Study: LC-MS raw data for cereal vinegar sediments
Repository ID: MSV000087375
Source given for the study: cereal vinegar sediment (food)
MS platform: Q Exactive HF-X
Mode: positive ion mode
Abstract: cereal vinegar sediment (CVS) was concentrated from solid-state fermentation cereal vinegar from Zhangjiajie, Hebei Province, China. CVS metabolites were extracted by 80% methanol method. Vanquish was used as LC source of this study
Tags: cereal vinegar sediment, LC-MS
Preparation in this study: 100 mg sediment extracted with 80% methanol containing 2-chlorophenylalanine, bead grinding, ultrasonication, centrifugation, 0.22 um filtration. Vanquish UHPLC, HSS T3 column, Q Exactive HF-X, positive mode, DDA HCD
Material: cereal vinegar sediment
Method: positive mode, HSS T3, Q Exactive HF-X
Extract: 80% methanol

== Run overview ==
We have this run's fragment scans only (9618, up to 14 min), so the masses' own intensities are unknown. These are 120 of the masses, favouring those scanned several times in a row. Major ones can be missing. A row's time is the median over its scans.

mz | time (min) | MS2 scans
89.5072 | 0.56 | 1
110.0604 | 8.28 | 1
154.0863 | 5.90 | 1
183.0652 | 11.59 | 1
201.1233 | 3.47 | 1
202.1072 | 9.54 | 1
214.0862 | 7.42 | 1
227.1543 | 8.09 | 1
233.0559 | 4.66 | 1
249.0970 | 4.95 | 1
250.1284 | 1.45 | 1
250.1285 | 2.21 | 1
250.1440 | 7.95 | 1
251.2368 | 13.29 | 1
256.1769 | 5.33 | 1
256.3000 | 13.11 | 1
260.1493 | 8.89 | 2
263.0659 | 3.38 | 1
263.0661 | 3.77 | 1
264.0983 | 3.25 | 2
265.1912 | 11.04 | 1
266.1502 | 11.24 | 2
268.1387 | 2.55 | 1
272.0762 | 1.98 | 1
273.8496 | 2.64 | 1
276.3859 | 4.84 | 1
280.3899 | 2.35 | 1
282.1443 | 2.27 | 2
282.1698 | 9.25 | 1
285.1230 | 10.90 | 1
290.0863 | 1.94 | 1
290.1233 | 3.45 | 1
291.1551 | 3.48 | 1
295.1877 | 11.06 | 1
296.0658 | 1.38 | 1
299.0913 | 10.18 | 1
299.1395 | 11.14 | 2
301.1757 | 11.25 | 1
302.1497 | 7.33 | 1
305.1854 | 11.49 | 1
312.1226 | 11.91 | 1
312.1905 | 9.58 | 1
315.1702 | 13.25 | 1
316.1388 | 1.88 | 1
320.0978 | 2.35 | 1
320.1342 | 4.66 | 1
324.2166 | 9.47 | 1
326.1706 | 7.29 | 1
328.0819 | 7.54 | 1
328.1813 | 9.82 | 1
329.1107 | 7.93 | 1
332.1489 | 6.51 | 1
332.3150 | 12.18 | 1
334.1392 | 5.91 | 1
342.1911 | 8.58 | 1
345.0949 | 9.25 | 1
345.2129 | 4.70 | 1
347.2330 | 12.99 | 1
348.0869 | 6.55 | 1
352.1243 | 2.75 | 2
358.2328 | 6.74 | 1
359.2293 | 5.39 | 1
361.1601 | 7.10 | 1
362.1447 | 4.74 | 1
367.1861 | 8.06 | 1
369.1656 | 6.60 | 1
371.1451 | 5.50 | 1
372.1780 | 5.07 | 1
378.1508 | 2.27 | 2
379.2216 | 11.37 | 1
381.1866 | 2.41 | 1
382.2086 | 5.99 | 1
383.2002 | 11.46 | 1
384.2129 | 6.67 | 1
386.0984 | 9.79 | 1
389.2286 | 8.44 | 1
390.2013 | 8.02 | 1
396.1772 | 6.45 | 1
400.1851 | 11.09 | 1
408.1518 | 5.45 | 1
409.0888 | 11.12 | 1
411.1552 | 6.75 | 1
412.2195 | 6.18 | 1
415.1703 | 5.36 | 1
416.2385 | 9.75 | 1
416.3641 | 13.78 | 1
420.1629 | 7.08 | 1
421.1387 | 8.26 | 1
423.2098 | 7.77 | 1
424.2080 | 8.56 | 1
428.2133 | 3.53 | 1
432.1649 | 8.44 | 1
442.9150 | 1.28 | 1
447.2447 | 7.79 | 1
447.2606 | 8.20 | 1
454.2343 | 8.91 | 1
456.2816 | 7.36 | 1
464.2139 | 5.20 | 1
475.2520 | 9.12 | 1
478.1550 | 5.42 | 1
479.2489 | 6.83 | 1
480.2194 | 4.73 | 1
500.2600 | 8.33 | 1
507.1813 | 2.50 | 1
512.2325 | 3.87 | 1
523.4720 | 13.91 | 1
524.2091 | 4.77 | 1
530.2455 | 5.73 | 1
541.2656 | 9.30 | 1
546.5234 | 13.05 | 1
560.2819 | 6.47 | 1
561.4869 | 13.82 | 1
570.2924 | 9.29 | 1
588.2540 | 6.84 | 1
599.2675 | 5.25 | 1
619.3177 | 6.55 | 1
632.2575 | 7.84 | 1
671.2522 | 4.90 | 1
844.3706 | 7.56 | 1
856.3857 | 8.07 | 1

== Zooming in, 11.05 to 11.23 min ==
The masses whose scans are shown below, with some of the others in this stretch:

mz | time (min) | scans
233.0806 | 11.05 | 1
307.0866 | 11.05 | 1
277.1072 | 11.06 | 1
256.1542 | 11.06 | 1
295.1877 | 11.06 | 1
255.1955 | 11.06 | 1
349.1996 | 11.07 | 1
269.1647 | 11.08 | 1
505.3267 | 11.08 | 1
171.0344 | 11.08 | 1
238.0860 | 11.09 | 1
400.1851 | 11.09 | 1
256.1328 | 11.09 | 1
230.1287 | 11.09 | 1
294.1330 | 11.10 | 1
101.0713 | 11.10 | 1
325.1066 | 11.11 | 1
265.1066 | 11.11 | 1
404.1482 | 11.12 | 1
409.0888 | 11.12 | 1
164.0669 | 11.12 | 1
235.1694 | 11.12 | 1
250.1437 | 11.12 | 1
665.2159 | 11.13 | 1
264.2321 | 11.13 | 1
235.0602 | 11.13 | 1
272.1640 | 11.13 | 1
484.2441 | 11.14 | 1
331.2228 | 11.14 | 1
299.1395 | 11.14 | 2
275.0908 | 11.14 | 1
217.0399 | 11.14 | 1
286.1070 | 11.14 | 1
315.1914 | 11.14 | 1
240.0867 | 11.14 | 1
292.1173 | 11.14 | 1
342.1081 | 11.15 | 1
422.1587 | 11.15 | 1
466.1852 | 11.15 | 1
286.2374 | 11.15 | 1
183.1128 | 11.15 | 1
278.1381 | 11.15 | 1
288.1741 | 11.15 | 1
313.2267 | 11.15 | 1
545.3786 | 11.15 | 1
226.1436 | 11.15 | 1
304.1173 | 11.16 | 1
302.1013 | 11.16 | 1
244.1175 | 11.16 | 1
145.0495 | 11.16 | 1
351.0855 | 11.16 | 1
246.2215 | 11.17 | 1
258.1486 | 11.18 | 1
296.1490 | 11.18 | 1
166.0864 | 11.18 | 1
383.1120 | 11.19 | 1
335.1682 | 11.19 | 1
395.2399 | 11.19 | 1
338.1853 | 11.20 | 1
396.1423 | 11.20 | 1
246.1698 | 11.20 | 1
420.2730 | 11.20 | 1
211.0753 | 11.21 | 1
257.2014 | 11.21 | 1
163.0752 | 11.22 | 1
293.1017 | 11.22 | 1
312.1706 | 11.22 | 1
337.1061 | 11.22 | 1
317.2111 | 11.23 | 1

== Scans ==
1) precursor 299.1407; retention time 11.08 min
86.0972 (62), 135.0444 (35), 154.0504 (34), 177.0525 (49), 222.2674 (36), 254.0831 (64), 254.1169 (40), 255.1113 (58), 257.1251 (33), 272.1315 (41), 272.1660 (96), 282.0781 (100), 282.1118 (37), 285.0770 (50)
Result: Neutral losses: HCN to 272.1315, C2H7N to 254.0831. By mass alone: 154.0504 C7H8NO3+, 86.0972 C5H12N+.

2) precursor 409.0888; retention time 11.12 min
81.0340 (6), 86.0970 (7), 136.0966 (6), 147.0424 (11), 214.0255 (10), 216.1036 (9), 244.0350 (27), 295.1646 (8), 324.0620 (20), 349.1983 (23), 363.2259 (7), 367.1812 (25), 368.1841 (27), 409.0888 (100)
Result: By mass alone: 86.0970 C5H12N+, 81.0340 C5H5O+.

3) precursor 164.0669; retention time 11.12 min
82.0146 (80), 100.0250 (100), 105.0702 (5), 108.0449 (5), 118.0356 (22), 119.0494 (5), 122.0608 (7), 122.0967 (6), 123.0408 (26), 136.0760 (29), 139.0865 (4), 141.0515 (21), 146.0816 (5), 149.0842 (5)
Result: Unassigned.

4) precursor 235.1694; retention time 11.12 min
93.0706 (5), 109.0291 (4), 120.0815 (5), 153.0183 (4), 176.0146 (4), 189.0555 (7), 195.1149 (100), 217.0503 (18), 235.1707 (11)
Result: Composition C15H23O2+; not identified further. Some main peaks are unassigned, so the spectrum may be mixed.

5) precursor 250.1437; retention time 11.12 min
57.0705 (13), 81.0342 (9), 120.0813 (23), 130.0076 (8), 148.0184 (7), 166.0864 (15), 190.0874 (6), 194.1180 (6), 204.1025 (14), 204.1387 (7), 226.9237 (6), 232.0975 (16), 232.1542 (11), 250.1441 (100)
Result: Composition C14H20NO3+; not identified further.
Fragment ions:
57.0705 = C4H9+
81.0342 = C5H5O+
120.0813 = C8H10N+
166.0864 = C9H12NO2+
190.0874 = C11H12NO2+
194.1180 = C11H16NO2+
204.1025 = C12H14NO2+
204.1387 = C13H18NO+
250.1441 = precursor

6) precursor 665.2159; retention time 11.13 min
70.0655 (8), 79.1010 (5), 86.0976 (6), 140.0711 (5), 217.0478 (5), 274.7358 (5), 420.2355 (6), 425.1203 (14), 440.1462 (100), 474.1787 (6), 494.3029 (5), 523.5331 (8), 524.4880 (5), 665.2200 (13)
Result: By mass alone: 140.0711 C7H10NO2+, 70.0655 C4H8N+.

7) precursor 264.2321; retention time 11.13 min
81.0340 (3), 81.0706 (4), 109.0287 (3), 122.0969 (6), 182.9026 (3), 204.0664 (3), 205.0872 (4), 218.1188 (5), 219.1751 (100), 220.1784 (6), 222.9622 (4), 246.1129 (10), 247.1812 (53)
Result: Ion formula probably C17H30NO+.
Fragment ions:
122.0969 = C8H12N+
219.1751 = C15H23O+

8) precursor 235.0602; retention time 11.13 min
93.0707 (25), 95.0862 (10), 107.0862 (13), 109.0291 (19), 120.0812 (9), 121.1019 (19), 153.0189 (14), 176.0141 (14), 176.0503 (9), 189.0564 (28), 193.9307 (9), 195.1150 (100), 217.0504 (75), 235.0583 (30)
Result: Ion formula probably C12H11O5+.

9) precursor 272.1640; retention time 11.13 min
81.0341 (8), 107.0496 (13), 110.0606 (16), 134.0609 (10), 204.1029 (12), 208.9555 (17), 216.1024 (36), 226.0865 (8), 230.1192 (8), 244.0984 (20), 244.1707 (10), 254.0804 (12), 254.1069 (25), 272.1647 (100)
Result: Composition C17H22NO2+; not identified further.
Fragment ions:
81.0341 = C5H5O+
107.0496 = C7H7O+
110.0606 = C6H8NO+
134.0609 = C8H8NO+
204.1029 = C12H14NO2+
216.1024 = C13H14NO2+
230.1192 = C14H16NO2+
244.1707 = C16H22NO+
272.1647 = precursor

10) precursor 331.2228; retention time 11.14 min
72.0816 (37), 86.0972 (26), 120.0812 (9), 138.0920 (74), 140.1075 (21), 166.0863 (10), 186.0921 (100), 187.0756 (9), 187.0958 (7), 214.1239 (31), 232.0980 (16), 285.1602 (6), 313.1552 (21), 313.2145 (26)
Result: Ion formula probably C16H31N2O5+.
Fragment ions:
72.0816 = C4H10N+
86.0972 = C5H12N+
120.0812 = C8H10N+
138.0920 = C8H12NO+
140.1075 = C8H14NO+
166.0863 = C9H12NO2+
214.1239 = C14H16NO+
313.2145 = C16H29N2O4+

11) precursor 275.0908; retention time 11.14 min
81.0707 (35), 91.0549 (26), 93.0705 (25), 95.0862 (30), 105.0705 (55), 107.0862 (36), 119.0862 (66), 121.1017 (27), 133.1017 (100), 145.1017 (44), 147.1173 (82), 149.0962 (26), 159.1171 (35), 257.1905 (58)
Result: Ion formula probably C15H15O5+. This ion alone may not settle the call.
Fragment ions:
81.0707 = C6H9+
91.0549 = C7H7+
93.0705 = C7H9+
95.0862 = C7H11+
105.0705 = C8H9+
107.0862 = C8H11+
119.0862 = C9H11+
145.1017 = C11H13+
159.1171 = C12H15+

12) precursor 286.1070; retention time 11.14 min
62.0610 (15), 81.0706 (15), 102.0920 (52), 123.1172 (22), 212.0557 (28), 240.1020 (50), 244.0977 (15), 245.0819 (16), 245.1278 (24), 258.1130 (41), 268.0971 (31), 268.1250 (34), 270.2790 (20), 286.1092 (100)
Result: Composition C16H16NO4+; not identified further.

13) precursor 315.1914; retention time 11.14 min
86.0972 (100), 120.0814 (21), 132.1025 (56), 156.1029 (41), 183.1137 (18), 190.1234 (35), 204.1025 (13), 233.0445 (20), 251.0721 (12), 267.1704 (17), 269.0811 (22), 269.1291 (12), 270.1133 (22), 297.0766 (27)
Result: Ion formula probably C15H27N2O5+.
Fragment ions:
86.0972 = C5H12N+
120.0814 = C8H10N+
132.1025 = C6H14NO2+
156.1029 = C8H14NO2+
183.1137 = C9H15N2O2+
190.1234 = C12H16NO+
204.1025 = C12H14NO2+

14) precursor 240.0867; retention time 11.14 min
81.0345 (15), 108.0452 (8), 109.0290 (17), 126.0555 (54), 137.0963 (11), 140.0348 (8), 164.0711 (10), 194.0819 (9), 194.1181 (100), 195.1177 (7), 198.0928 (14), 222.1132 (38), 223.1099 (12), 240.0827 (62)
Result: Ion formula probably C11H14NO5+.

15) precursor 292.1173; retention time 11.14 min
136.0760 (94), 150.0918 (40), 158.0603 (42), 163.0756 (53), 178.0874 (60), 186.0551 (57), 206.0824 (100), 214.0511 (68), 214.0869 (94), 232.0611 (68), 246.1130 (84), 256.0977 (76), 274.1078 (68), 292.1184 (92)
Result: C15H18NO5+; most likely C15H17NO5 as [M+H]+. No structure assigned.
Fragment ions:
136.0760 = C8H10NO+
150.0918 = C9H12NO+
158.0603 = C10H8NO+
163.0756 = C10H11O2+
178.0874 = C10H12NO2+
186.0551 = C11H8NO2+
206.0824 = C11H12NO3+
214.0511 = C12H8NO3+
214.0869 = C13H12NO2+
232.0611 = C12H10NO4+
246.1130 = C14H16NO3+
256.0977 = C15H14NO3+
274.1078 = C15H16NO4+
292.1184 = precursor

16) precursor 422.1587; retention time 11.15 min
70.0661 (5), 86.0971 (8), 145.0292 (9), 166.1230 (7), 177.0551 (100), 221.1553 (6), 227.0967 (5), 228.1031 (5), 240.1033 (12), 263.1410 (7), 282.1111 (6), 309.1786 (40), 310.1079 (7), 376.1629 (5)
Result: By mass alone: 86.0971 C5H12N+. Candidate ion formulas, none certain: C16H28N3O8S+, score 0.42.

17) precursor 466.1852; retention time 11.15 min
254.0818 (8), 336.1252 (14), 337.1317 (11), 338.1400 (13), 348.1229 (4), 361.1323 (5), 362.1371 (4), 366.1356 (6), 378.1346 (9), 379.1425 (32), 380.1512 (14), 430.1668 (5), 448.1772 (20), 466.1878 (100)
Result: Ion formula probably C26H28NO7+.
Fragment ions:
254.0818 = C15H12NO3+
336.1252 = C20H18NO4+
337.1317 = C20H19NO4+•
338.1400 = C20H20NO4+
348.1229 = C18H20O7+•
361.1323 = C22H19NO4+•
362.1371 = C19H22O7+•
366.1356 = C21H20NO5+
378.1346 = C22H20NO5+
379.1425 = C22H21NO5+•
380.1512 = C22H22NO5+
430.1668 = C26H24NO5+
448.1772 = C26H26NO6+
466.1878 = precursor

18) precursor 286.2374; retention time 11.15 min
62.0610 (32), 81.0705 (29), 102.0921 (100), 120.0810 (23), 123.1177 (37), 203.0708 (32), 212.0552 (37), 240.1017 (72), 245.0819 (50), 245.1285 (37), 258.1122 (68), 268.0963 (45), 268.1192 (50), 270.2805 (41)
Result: Ion formula probably C16H32NO3+. Some main peaks are unassigned, so the spectrum may be mixed.

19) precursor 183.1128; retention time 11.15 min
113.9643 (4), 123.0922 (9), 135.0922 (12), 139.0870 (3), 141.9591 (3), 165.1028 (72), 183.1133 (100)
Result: Composition C9H15N2O2+; not identified further.
Fragment ions:
123.0922 = C7H11N2+
135.0922 = C8H11N2+
139.0870 = C7H11N2O+
165.1028 = C9H13N2O+
183.1133 = precursor

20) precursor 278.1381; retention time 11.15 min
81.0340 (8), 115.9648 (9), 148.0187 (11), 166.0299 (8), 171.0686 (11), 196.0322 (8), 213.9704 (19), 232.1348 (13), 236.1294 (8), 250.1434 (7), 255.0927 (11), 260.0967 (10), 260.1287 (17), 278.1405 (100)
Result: Ion formula probably C15H20NO4+. This ion alone may not settle the call.
Fragment ions:
81.0340 = C5H5O+
171.0686 = C11H9NO+•
232.1348 = C14H18NO2+
236.1294 = C13H18NO3+
260.1287 = C15H18NO3+
278.1405 = precursor

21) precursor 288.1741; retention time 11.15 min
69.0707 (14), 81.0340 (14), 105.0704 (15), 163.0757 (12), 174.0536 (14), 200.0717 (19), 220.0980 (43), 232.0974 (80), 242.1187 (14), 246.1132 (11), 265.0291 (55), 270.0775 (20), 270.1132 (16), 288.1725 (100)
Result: By mass alone: 105.0704 C8H9+, 81.0340 C5H5O+, 69.0707 C5H9+.

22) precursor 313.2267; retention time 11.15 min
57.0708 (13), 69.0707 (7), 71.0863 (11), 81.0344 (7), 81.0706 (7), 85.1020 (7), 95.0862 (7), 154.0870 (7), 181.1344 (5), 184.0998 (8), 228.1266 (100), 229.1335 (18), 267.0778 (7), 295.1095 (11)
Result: By mass alone: 95.0862 C7H11+, 85.1020 C6H13+, 81.0706 C6H9+, 81.0344 C5H5O+, 71.0863 C5H11+, 69.0707 C5H9+, 57.0708 C4H9+. Candidate ion formulas, none certain: C20H29N2O+, score 0.36.

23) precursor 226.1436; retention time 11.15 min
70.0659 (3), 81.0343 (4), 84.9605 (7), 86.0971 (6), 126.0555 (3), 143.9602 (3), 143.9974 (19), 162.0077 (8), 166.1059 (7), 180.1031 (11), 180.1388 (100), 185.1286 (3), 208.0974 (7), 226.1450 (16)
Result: C12H20NO3+; most likely C12H19NO3 as [M+H]+. No structure assigned.
Fragment ions:
81.0343 = C5H5O+
86.0971 = C5H12N+
180.1031 = C10H14NO2+
180.1388 = C11H18NO+
226.1450 = precursor

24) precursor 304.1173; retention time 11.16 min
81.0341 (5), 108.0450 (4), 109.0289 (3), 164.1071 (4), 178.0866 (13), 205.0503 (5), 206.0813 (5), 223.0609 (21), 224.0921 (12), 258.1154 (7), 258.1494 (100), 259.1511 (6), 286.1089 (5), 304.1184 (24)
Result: Ion formula probably C16H18NO5+. This ion alone may not settle the call. Some main peaks are unassigned, so the spectrum may be mixed.

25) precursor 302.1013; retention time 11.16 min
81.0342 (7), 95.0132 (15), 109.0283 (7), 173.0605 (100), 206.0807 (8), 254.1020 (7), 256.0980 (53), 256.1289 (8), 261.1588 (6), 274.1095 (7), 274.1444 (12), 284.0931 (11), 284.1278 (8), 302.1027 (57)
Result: Neutral losses: H2O to 284.0931, CH2O2 to 256.0980, C5H7NO3 to 173.0605. Candidate ion formulas, none certain: C16H16NO5+, score 0.80. Top candidate: [M+H]+ of C16H15NO5. Under C16H16NO5+: peaks explained: 284.0931 C16H14NO4+, 274.1095 C15H16NO4+, 256.0980 C15H14NO3+, 173.0605 C11H9O2+, 109.0283 C6H5O2+, 95.0132 C5H3O2+, 81.0342 C5H5O+.

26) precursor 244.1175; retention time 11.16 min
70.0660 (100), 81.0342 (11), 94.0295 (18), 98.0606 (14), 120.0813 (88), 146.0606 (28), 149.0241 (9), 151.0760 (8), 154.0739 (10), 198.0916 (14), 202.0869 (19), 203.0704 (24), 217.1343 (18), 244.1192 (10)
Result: C11H18NO5+; most likely C11H17NO5 as [M+H]+. No structure assigned.
Fragment ions:
70.0660 = C4H8N+
81.0342 = C5H5O+
94.0295 = C5H4NO+
98.0606 = C5H8NO+
120.0813 = C8H10N+
146.0606 = C9H8NO+
149.0241 = C8H5O3+
151.0760 = C9H11O2+
244.1192 = precursor

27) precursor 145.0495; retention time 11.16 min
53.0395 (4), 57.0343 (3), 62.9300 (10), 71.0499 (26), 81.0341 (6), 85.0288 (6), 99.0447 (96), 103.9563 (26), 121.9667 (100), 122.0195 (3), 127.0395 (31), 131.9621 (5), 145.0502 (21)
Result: Composition C6H9O4+; not identified further.
Fragment ions:
71.0499 = C4H7O+
81.0341 = C5H5O+
85.0288 = C4H5O2+
99.0447 = C5H7O2+
127.0395 = C6H7O3+
145.0502 = precursor

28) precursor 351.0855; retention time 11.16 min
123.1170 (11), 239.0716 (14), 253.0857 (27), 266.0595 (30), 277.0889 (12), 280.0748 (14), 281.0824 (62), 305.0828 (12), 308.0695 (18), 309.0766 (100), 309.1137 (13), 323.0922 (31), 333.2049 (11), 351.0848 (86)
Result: Composition C20H15O6+; not identified further.
Fragment ions:
239.0716 = C15H11O3+
266.0595 = C16H10O4+•
280.0748 = C17H12O4+•
281.0824 = C17H13O4+
305.0828 = C19H13O4+
308.0695 = C18H12O5+•
309.0766 = C18H13O5+
323.0922 = C19H15O5+
351.0848 = precursor

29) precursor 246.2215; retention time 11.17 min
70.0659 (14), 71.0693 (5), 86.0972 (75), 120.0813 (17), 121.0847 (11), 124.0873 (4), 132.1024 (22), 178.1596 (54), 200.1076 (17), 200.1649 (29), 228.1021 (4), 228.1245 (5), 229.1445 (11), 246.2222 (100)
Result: Ion formula probably C17H28N+.
Fragment ions:
70.0659 = C4H8N+
86.0972 = C5H12N+
120.0813 = C8H10N+
178.1596 = C12H20N+
246.2222 = precursor

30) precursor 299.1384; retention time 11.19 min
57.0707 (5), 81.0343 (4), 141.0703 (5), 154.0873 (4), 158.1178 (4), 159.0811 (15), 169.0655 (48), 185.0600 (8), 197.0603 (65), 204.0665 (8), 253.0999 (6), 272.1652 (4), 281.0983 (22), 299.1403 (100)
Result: Ion formula probably C17H19N2O3+. This spectrum alone may not be enough to confirm it.
Fragment ions:
57.0707 = C4H9+
81.0343 = C5H5O+
141.0703 = C11H9+
154.0873 = C8H12NO2+
159.0811 = C11H11O+
169.0655 = C12H9O+
185.0600 = C12H9O2+
197.0603 = C13H9O2+
204.0665 = C11H10NO3+
299.1403 = precursor

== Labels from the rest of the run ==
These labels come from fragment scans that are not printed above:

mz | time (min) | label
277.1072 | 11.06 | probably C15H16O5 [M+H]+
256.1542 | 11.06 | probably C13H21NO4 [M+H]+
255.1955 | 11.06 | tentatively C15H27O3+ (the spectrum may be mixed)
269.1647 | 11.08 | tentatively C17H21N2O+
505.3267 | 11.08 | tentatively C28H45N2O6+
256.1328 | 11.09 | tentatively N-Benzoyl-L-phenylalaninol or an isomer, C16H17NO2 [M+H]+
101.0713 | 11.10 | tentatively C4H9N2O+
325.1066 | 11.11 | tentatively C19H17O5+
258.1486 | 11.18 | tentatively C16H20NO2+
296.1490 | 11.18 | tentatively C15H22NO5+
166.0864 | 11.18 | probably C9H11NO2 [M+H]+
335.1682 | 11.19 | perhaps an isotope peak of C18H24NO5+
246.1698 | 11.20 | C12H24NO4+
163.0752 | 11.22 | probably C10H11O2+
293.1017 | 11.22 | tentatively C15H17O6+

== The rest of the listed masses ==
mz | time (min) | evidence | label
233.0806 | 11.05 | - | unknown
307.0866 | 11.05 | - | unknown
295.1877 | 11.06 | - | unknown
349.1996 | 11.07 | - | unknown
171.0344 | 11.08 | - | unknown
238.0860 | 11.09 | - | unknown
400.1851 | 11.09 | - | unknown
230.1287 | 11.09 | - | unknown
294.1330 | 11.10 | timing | probably [M+NH4]+ of the molecule that gives 277.1072 (C15H16O5)
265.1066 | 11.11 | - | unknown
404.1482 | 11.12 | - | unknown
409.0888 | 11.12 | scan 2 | unknown
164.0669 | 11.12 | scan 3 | unknown
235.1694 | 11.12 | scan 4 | probably C15H23O2+ (the spectrum may be mixed)
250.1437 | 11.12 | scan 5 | C14H20NO3+
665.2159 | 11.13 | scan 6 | unknown
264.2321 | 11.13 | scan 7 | tentatively C17H30NO+
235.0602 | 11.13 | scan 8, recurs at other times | tentatively C12H11O5+ (perhaps background, or a peak's tail)
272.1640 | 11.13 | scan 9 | C17H22NO2+
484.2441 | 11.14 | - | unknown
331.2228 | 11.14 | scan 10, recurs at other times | tentatively C16H31N2O5+ (perhaps background, or a peak's tail)
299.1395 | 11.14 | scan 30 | tentatively C17H19N2O3+
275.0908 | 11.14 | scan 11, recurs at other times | tentatively C15H15O5+ (perhaps background, or a peak's tail)
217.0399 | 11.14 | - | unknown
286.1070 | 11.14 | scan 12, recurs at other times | probably C16H16NO4+ (perhaps background, or a peak's tail)
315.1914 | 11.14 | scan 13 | tentatively C15H27N2O5+
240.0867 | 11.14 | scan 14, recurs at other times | tentatively C11H14NO5+ (perhaps background, or a peak's tail)
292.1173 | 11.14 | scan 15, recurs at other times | probably C15H17NO5 [M+H]+ (perhaps background, or a peak's tail)
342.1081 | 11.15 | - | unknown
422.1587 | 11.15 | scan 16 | unknown
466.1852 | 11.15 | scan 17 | tentatively C26H28NO7+
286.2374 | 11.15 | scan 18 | tentatively C16H32NO3+ (the spectrum may be mixed)
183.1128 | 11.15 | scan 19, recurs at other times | C9H15N2O2+ (perhaps background, or a peak's tail)
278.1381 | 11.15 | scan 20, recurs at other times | tentatively C15H20NO4+ (perhaps background, or a peak's tail)
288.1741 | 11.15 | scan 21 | unknown
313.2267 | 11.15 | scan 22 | unknown
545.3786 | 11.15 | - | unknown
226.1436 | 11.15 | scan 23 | probably C12H19NO3 [M+H]+
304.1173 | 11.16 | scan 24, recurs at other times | tentatively C16H18NO5+ (the spectrum may be mixed) (perhaps background, or a peak's tail)
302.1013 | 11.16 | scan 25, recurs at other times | unknown (perhaps background, or a peak's tail)
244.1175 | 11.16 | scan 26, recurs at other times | probably C11H17NO5 [M+H]+ (perhaps background, or a peak's tail)
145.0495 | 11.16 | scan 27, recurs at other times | C6H9O4+ (perhaps background, or a peak's tail)
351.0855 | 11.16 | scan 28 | C20H15O6+
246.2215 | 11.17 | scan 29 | tentatively C17H28N+
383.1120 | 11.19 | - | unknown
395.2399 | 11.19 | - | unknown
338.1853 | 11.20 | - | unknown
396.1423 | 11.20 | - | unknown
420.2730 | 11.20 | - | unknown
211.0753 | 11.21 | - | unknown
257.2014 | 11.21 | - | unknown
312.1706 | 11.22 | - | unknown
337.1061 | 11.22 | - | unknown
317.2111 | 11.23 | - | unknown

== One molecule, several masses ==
- At 11.06 min, 2 masses probably come from one molecule, C15H16O5: 277.1072 [M+H]+ and 294.1330 [M+NH4]+.